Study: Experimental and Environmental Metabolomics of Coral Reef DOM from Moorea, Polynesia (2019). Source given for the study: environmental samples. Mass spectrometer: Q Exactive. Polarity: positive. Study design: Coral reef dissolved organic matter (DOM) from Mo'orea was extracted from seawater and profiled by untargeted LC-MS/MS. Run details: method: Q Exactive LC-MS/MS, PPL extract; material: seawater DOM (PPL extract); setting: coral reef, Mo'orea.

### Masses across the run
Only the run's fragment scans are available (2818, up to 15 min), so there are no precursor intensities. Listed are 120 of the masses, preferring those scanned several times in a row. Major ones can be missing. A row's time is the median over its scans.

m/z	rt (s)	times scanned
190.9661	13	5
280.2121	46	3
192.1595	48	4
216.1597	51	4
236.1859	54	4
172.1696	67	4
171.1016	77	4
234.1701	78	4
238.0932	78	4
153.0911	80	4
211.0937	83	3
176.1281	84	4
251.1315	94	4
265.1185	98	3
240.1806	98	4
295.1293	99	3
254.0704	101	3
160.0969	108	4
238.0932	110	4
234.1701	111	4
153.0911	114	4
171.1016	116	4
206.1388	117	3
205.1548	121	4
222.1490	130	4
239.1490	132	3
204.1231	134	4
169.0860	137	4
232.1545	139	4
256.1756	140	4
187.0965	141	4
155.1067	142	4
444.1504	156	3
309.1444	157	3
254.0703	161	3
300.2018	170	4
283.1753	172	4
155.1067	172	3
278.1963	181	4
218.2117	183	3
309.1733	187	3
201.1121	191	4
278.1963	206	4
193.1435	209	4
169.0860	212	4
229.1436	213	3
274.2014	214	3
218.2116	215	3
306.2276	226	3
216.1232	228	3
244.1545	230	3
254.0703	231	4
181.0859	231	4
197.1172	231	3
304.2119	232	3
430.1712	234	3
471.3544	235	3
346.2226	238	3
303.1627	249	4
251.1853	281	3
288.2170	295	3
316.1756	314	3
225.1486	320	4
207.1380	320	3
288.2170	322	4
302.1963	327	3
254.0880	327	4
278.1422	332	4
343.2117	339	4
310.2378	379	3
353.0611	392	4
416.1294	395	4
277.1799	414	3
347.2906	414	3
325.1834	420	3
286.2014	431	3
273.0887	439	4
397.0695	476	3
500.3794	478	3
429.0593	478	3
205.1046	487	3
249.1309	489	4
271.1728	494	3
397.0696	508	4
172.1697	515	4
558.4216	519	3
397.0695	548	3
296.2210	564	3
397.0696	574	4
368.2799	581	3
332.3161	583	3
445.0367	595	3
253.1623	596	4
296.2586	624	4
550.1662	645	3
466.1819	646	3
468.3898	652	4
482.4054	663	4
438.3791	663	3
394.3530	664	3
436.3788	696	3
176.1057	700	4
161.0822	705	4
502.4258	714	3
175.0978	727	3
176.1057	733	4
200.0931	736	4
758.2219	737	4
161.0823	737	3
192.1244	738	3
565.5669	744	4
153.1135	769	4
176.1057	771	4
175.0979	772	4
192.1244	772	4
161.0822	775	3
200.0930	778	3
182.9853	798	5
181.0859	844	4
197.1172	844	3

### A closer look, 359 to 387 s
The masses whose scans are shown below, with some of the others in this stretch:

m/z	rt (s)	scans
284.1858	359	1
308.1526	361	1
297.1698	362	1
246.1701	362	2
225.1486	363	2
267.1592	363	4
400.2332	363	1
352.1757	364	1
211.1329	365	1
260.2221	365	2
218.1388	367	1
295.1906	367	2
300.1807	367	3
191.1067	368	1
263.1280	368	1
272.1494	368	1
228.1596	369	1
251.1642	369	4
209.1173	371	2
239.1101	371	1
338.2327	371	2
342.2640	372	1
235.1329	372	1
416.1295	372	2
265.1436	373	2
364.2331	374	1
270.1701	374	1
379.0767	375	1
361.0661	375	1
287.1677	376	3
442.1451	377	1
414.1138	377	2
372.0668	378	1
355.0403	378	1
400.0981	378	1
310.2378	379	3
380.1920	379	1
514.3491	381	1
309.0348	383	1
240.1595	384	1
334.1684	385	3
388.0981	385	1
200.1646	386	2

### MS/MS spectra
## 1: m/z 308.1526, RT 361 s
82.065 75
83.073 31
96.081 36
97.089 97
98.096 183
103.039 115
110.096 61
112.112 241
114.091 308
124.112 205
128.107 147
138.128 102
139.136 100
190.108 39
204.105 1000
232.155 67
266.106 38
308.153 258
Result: Ion formula probably C13H26NO5S+. This ion alone may not settle the call. Confidence 0.84.
Peaks:
82.065 C5H8N+
98.096 C6H12N+
103.039 C4H7O3+
110.096 C7H12N+
112.112 C7H14N+
114.091 C6H12NO+
124.112 C8H14N+
128.107 C7H14NO+
138.128 C9H16N+
204.105 C9H18NO2S+
232.155 C11H22NO4+
308.153 precursor

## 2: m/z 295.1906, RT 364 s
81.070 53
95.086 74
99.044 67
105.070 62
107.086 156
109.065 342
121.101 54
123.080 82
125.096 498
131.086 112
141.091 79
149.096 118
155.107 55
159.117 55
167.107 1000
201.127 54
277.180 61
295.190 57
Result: C17H27O4+; most likely C17H26O4 as [M+H]+. No structure assigned. Confidence 0.85.
Peaks:
81.070 C6H9+
95.086 C7H11+
99.044 C5H7O2+
105.070 C8H9+
107.086 C8H11+
109.065 C7H9O+
125.096 C8H13O+
131.086 C10H11+
141.091 C8H13O2+
149.096 C10H13O+
155.107 C9H15O2+
159.117 C12H15+
167.107 C10H15O2+
201.127 C14H17O+
277.180 C17H25O3+
295.190 precursor

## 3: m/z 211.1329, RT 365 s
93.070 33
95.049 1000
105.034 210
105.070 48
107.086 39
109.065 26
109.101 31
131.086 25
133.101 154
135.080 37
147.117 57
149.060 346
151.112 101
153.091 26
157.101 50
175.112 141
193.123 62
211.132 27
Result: Composition C12H19O3+; not identified further. Confidence 1.00.
Peaks:
95.049 C6H7O+
105.034 C7H5O+
105.070 C8H9+
133.101 C10H13+
147.117 C11H15+
149.060 C9H9O2+
151.112 C10H15O+
157.101 C12H13+
175.112 C12H15O+
193.123 C12H17O2+
211.132 precursor

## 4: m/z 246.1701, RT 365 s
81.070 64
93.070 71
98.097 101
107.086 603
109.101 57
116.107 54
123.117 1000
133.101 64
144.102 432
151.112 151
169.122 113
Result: Composition C12H24NO4+; not identified further. Confidence 1.00.
Peaks:
81.070 C6H9+
93.070 C7H9+
107.086 C8H11+
109.101 C8H13+
123.117 C9H15+
133.101 C10H13+
151.112 C10H15O+
169.122 C10H17O2+

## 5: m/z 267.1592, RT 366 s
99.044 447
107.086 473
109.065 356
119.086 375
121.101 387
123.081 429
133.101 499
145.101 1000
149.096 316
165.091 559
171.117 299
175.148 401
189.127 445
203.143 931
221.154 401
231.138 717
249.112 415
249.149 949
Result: Composition C15H23O4+; not identified further. Confidence 1.00. Likely class: Prenol lipids.
Peaks:
99.044 C5H7O2+
107.086 C8H11+
109.065 C7H9O+
119.086 C9H11+
133.101 C10H13+
145.101 C11H13+
149.096 C10H13O+
165.091 C10H13O2+
171.117 C13H15+
175.148 C13H19+
189.127 C13H17O+
203.143 C14H19O+
221.154 C14H21O2+
231.138 C15H19O2+
249.149 C15H21O3+

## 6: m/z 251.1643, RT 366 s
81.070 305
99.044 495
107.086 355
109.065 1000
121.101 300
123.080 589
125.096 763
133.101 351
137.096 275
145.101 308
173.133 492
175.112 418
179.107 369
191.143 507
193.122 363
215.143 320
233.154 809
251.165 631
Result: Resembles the [M+H-H2O]+ spectrum of 5-hydroxyculmorin (CC1(C)C(O)CCC2(C)C3C(O)CC2(C)C(O)C31, m/z 237.1849); the precursor differs by +O -H2. That gives C15H23O3+. The scaffold is a hypothesis.
Peaks:
81.070 C6H9+
99.044 C5H7O2+
107.086 C8H11+
109.065 C7H9O+
125.096 C8H13O+
133.101 C10H13+
137.096 C9H13O+
145.101 C11H13+
173.133 C13H17+
175.112 C12H15O+
191.143 C13H19O+
215.143 C15H19O+
233.154 C15H21O2+
251.165 precursor

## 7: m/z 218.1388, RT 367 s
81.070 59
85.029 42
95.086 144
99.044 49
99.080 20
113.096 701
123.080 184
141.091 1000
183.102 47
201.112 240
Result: Composition C10H20NO4+; not identified further. Confidence 1.00.
Peaks:
81.070 C6H9+
85.029 C4H5O2+
95.086 C7H11+
99.044 C5H7O2+
113.096 C7H13O+
141.091 C8H13O2+
183.102 C10H15O3+
201.112 C10H17O4+

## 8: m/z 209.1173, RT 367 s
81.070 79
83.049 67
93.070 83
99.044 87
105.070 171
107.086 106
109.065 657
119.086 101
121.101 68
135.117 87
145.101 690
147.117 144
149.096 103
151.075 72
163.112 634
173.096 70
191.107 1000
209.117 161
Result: Level 3: related to the [M+H]+ ion of a known compound, CCC=Cc1oc(O)c2c1CCC=C2, with +H2O (+18.0106 Da). That gives C12H17O3+. Treat the relationship as a lead only.
Peaks:
81.070 C6H9+
83.049 C5H7O+
93.070 C7H9+
105.070 C8H9+
107.086 C8H11+
109.065 C7H9O+
119.086 C9H11+
135.117 C10H15+
145.101 C11H13+
149.096 C10H13O+
163.112 C11H15O+
173.096 C12H13O+
191.107 C12H15O2+
209.117 precursor

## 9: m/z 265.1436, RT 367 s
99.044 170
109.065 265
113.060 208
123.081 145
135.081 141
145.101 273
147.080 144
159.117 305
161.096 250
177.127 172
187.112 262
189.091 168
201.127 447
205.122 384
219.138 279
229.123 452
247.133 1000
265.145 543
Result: Composition C15H21O4+; not identified further. Confidence 1.00.
Peaks:
99.044 C5H7O2+
109.065 C7H9O+
113.060 C6H9O2+
135.081 C9H11O+
145.101 C11H13+
147.080 C10H11O+
159.117 C12H15+
161.096 C11H13O+
177.127 C12H17O+
187.112 C13H15O+
189.091 C12H13O2+
201.127 C14H17O+
205.122 C13H17O2+
219.138 C14H19O2+
229.123 C15H17O2+
247.133 C15H19O3+
265.145 precursor

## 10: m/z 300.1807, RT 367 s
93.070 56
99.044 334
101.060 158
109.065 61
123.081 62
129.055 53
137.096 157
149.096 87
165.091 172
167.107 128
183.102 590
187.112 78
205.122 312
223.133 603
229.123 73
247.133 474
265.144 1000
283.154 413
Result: C15H26NO5+; most likely C15H22O5 as [M+NH4]+. No structure assigned. Confidence 0.95.
Peaks:
93.070 C7H9+
99.044 C5H7O2+
101.060 C5H9O2+
109.065 C7H9O+
129.055 C6H9O3+
137.096 C9H13O+
149.096 C10H13O+
165.091 C10H13O2+
167.107 C10H15O2+
183.102 C10H15O3+
187.112 C13H15O+
205.122 C13H17O2+
223.133 C13H19O3+
229.123 C15H17O2+
247.133 C15H19O3+
265.144 C15H21O4+
283.154 C15H23O5+

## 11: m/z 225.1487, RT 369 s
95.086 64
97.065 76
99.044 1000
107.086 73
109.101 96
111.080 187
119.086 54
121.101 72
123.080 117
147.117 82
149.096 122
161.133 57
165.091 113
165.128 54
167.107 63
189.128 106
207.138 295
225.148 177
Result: Composition C13H21O3+; not identified further. Confidence 1.00.
Peaks:
95.086 C7H11+
97.065 C6H9O+
99.044 C5H7O2+
107.086 C8H11+
109.101 C8H13+
111.080 C7H11O+
119.086 C9H11+
147.117 C11H15+
149.096 C10H13O+
161.133 C12H17+
165.091 C10H13O2+
165.128 C11H17O+
167.107 C10H15O2+
189.128 C13H17O+
207.138 C13H19O2+
225.148 precursor

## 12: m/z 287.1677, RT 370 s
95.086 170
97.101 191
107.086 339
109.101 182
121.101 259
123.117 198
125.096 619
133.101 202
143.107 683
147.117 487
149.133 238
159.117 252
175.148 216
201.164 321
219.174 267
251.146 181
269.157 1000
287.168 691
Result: Composition C15H27O3S+; not identified further. Confidence 0.91.
Peaks:
95.086 C7H11+
97.101 C7H13+
107.086 C8H11+
109.101 C8H13+
123.117 C9H15+
125.096 C8H13O+
133.101 C10H13+
143.107 C8H15O2+
147.117 C11H15+
149.133 C11H17+
159.117 C12H15+
175.148 C13H19+
201.164 C15H21+
219.174 C15H23O+
251.146 C15H23OS+
269.157 C15H25O2S+
287.168 precursor

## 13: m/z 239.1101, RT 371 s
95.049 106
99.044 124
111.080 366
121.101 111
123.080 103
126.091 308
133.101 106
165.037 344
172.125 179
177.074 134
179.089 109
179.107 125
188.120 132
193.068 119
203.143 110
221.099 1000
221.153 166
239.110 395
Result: C13H19O2S+; most likely C13H18O2S as [M+H]+. No structure assigned. Confidence 0.82.
Peaks:
95.049 C6H7O+
99.044 C5H7O2+
111.080 C7H11O+
133.101 C10H13+
165.037 C9H9OS+
172.125 C13H16+•
177.074 C11H13S+
179.089 C11H15S+
179.107 C11H15O2+
188.120 C13H16O+•
193.068 C11H13OS+
221.099 C13H17OS+
239.110 precursor

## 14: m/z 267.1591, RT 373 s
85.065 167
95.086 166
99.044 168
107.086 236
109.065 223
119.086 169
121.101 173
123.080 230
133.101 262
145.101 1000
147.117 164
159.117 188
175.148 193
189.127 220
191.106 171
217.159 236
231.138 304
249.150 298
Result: Composition C15H23O4+; not identified further. May be an in-source fragment. Confidence 1.00.
Peaks:
85.065 C5H9O+
95.086 C7H11+
99.044 C5H7O2+
107.086 C8H11+
109.065 C7H9O+
119.086 C9H11+
133.101 C10H13+
145.101 C11H13+
147.117 C11H15+
159.117 C12H15+
175.148 C13H19+
189.127 C13H17O+
191.106 C12H15O2+
231.138 C15H19O2+
249.150 C15H21O3+

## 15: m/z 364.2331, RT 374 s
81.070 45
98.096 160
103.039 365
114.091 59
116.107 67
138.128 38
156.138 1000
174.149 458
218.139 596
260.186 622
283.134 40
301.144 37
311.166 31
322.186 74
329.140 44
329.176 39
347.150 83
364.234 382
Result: C17H34NO7+; most likely C17H33NO7 as [M+H]+. No structure assigned. Confidence 0.82.
Peaks:
81.070 C6H9+
98.096 C6H12N+
103.039 C4H7O3+
114.091 C6H12NO+
116.107 C6H14NO+
156.138 C9H18NO+
174.149 C9H20NO2+
218.139 C10H20NO4+
260.186 C13H26NO4+
322.186 C14H28NO7+
364.234 precursor

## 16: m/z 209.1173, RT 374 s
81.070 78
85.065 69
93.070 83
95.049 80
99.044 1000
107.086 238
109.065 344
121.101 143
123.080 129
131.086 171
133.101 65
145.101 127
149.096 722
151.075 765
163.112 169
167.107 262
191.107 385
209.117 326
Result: Composition C12H17O3+; not identified further. Confidence 1.00.
Peaks:
81.070 C6H9+
85.065 C5H9O+
93.070 C7H9+
95.049 C6H7O+
99.044 C5H7O2+
107.086 C8H11+
109.065 C7H9O+
131.086 C10H11+
133.101 C10H13+
145.101 C11H13+
149.096 C10H13O+
151.075 C9H11O2+
163.112 C11H15O+
167.107 C10H15O2+
191.107 C12H15O2+
209.117 precursor

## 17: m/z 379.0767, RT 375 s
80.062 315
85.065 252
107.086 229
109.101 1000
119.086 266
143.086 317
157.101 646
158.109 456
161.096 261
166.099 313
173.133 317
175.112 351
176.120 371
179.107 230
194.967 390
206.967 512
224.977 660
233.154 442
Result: Small ions: 173.133 C13H17+, 157.101 C12H13+, 143.086 C11H11+, 119.086 C9H11+, 109.101 C8H13+, 107.086 C8H11+, 85.065 C5H9O+. Tentative formulas, best first: C19H20ClO4S+, score 0.41. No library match.

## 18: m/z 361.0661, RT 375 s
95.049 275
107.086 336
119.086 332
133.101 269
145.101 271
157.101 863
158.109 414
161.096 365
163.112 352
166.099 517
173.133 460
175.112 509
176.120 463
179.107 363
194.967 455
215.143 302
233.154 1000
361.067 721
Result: Small ions: 157.101 C12H13+, 145.101 C11H13+, 133.101 C10H13+, 119.086 C9H11+, 107.086 C8H11+, 95.049 C6H7O+. No confident formula. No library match.

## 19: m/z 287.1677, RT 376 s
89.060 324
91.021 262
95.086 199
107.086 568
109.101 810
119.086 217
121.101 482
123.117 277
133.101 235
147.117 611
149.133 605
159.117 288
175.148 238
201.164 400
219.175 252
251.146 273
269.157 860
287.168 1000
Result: Composition C15H27O3S+; not identified further. Confidence 0.91.
Peaks:
91.021 C3H7OS+
95.086 C7H11+
107.086 C8H11+
109.101 C8H13+
119.086 C9H11+
123.117 C9H15+
133.101 C10H13+
147.117 C11H15+
149.133 C11H17+
159.117 C12H15+
175.148 C13H19+
201.164 C15H21+
219.175 C15H23O+
251.146 C15H23OS+
269.157 C15H25O2S+
287.168 precursor

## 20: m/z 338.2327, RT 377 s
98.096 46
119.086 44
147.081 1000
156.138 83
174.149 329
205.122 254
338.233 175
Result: Composition C19H32NO4+; not identified further. Confidence 0.98. Likely class: Benzene and substituted derivatives.
Peaks:
98.096 C6H12N+
119.086 C9H11+
147.081 C10H11O+
156.138 C9H18NO+
174.149 C9H20NO2+
205.122 C13H17O2+
338.233 precursor

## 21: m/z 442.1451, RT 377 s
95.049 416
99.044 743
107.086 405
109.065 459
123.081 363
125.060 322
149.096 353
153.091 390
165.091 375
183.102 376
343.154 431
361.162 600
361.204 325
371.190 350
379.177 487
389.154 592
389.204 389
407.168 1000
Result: Small ions: 165.091 C10H13O2+, 149.096 C10H13O+, 125.060 C7H9O2+, 109.065 C7H9O+, 107.086 C8H11+, 99.044 C5H7O2+, 95.049 C6H7O+. No confident formula. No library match.

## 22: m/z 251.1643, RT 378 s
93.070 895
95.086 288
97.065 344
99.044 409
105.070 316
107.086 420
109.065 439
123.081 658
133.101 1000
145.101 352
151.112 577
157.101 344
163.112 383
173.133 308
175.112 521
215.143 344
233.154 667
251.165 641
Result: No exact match. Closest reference: Dihydroartemisinin, CC1CCC2C(C)C(O)OC3OC4(C)CCC1C32OO4 ([M+H-2H2O]+ 249.1485), shifted by +2.0157 (+H2). That gives C15H23O3+. The formula is firmer than the structure.
Peaks:
93.070 C7H9+
95.086 C7H11+
97.065 C6H9O+
105.070 C8H9+
107.086 C8H11+
109.065 C7H9O+
133.101 C10H13+
145.101 C11H13+
151.112 C10H15O+
157.101 C12H13+
163.112 C11H15O+
173.133 C13H17+
175.112 C12H15O+
215.143 C15H19O+
233.154 C15H21O2+
251.165 precursor

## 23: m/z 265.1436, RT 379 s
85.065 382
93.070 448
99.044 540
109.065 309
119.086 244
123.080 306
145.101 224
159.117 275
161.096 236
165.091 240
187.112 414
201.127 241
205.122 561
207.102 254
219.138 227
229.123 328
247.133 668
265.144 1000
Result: Composition C15H21O4+; not identified further. Confidence 1.00.
Peaks:
85.065 C5H9O+
93.070 C7H9+
99.044 C5H7O2+
109.065 C7H9O+
119.086 C9H11+
145.101 C11H13+
159.117 C12H15+
161.096 C11H13O+
165.091 C10H13O2+
187.112 C13H15O+
201.127 C14H17O+
205.122 C13H17O2+
207.102 C12H15O3+
219.138 C14H19O2+
229.123 C15H17O2+
247.133 C15H19O3+
265.144 precursor

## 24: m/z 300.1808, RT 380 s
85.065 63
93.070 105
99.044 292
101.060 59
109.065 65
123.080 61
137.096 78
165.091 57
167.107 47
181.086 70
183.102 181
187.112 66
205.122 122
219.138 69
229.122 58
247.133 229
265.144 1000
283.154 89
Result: Composition C15H26NO5+; not identified further. Confidence 1.00.
Peaks:
85.065 C5H9O+
93.070 C7H9+
99.044 C5H7O2+
101.060 C5H9O2+
109.065 C7H9O+
137.096 C9H13O+
165.091 C10H13O2+
167.107 C10H15O2+
181.086 C10H13O3+
183.102 C10H15O3+
187.112 C13H15O+
205.122 C13H17O2+
219.138 C14H19O2+
229.122 C15H17O2+
247.133 C15H19O3+
265.144 C15H21O4+
283.154 C15H23O5+

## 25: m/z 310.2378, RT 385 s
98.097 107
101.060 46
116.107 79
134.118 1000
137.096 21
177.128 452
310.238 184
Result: C18H32NO3+; most likely C18H31NO3 as [M+H]+. No structure assigned. Confidence 0.95.
Peaks:
98.097 C6H12N+
101.060 C5H9O2+
116.107 C6H14NO+
134.118 C6H16NO2+
177.128 C12H17O+
310.238 precursor

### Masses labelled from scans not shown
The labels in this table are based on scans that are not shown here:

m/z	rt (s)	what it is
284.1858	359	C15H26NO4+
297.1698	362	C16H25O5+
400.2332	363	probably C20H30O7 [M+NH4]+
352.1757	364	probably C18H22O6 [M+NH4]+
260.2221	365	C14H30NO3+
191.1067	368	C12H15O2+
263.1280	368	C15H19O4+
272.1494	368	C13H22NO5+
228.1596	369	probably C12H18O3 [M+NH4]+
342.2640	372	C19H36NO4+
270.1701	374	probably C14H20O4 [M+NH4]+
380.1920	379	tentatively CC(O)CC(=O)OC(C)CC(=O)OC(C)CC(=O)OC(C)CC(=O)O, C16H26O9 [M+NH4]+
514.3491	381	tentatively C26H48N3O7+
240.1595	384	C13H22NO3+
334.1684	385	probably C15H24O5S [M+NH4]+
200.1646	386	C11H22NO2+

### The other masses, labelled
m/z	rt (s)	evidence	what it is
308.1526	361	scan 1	tentatively C13H26NO5S+
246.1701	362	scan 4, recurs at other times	C12H24NO4+ (perhaps background, or a peak's tail)
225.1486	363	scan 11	C13H21O3+
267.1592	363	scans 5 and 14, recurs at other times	C15H23O4+ (perhaps background, or a peak's tail)
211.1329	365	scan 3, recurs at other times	C12H19O3+ (perhaps background, or a peak's tail)
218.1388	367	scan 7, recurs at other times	C10H20NO4+ (perhaps background, or a peak's tail)
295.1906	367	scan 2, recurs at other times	probably C17H26O4 [M+H]+ (perhaps background, or a peak's tail)
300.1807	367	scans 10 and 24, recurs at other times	probably C15H22O5 [M+NH4]+ (perhaps background, or a peak's tail)
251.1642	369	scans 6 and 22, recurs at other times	C15H23O3+ (perhaps background, or a peak's tail)
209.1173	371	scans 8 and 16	C12H17O3+
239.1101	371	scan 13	probably C13H18O2S [M+H]+
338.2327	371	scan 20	C19H32NO4+
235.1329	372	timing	probably [M+H-H2O]+ of the molecule that gives 270.1701 (C14H20O4)
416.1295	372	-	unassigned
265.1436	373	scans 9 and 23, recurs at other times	C15H21O4+ (perhaps background, or a peak's tail)
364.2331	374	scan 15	probably C17H33NO7 [M+H]+
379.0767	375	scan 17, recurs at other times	unassigned (perhaps background, or a peak's tail)
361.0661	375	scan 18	unassigned
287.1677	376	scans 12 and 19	C15H27O3S+
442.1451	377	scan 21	unassigned
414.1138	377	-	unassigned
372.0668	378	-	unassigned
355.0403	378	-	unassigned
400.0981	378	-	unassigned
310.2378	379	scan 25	probably C18H31NO3 [M+H]+
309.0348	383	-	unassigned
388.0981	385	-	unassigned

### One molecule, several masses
- At 374 s, 2 masses probably come from one molecule, C14H20O4: 270.1701 [M+NH4]+ and 235.1329 [M+H-H2O]+.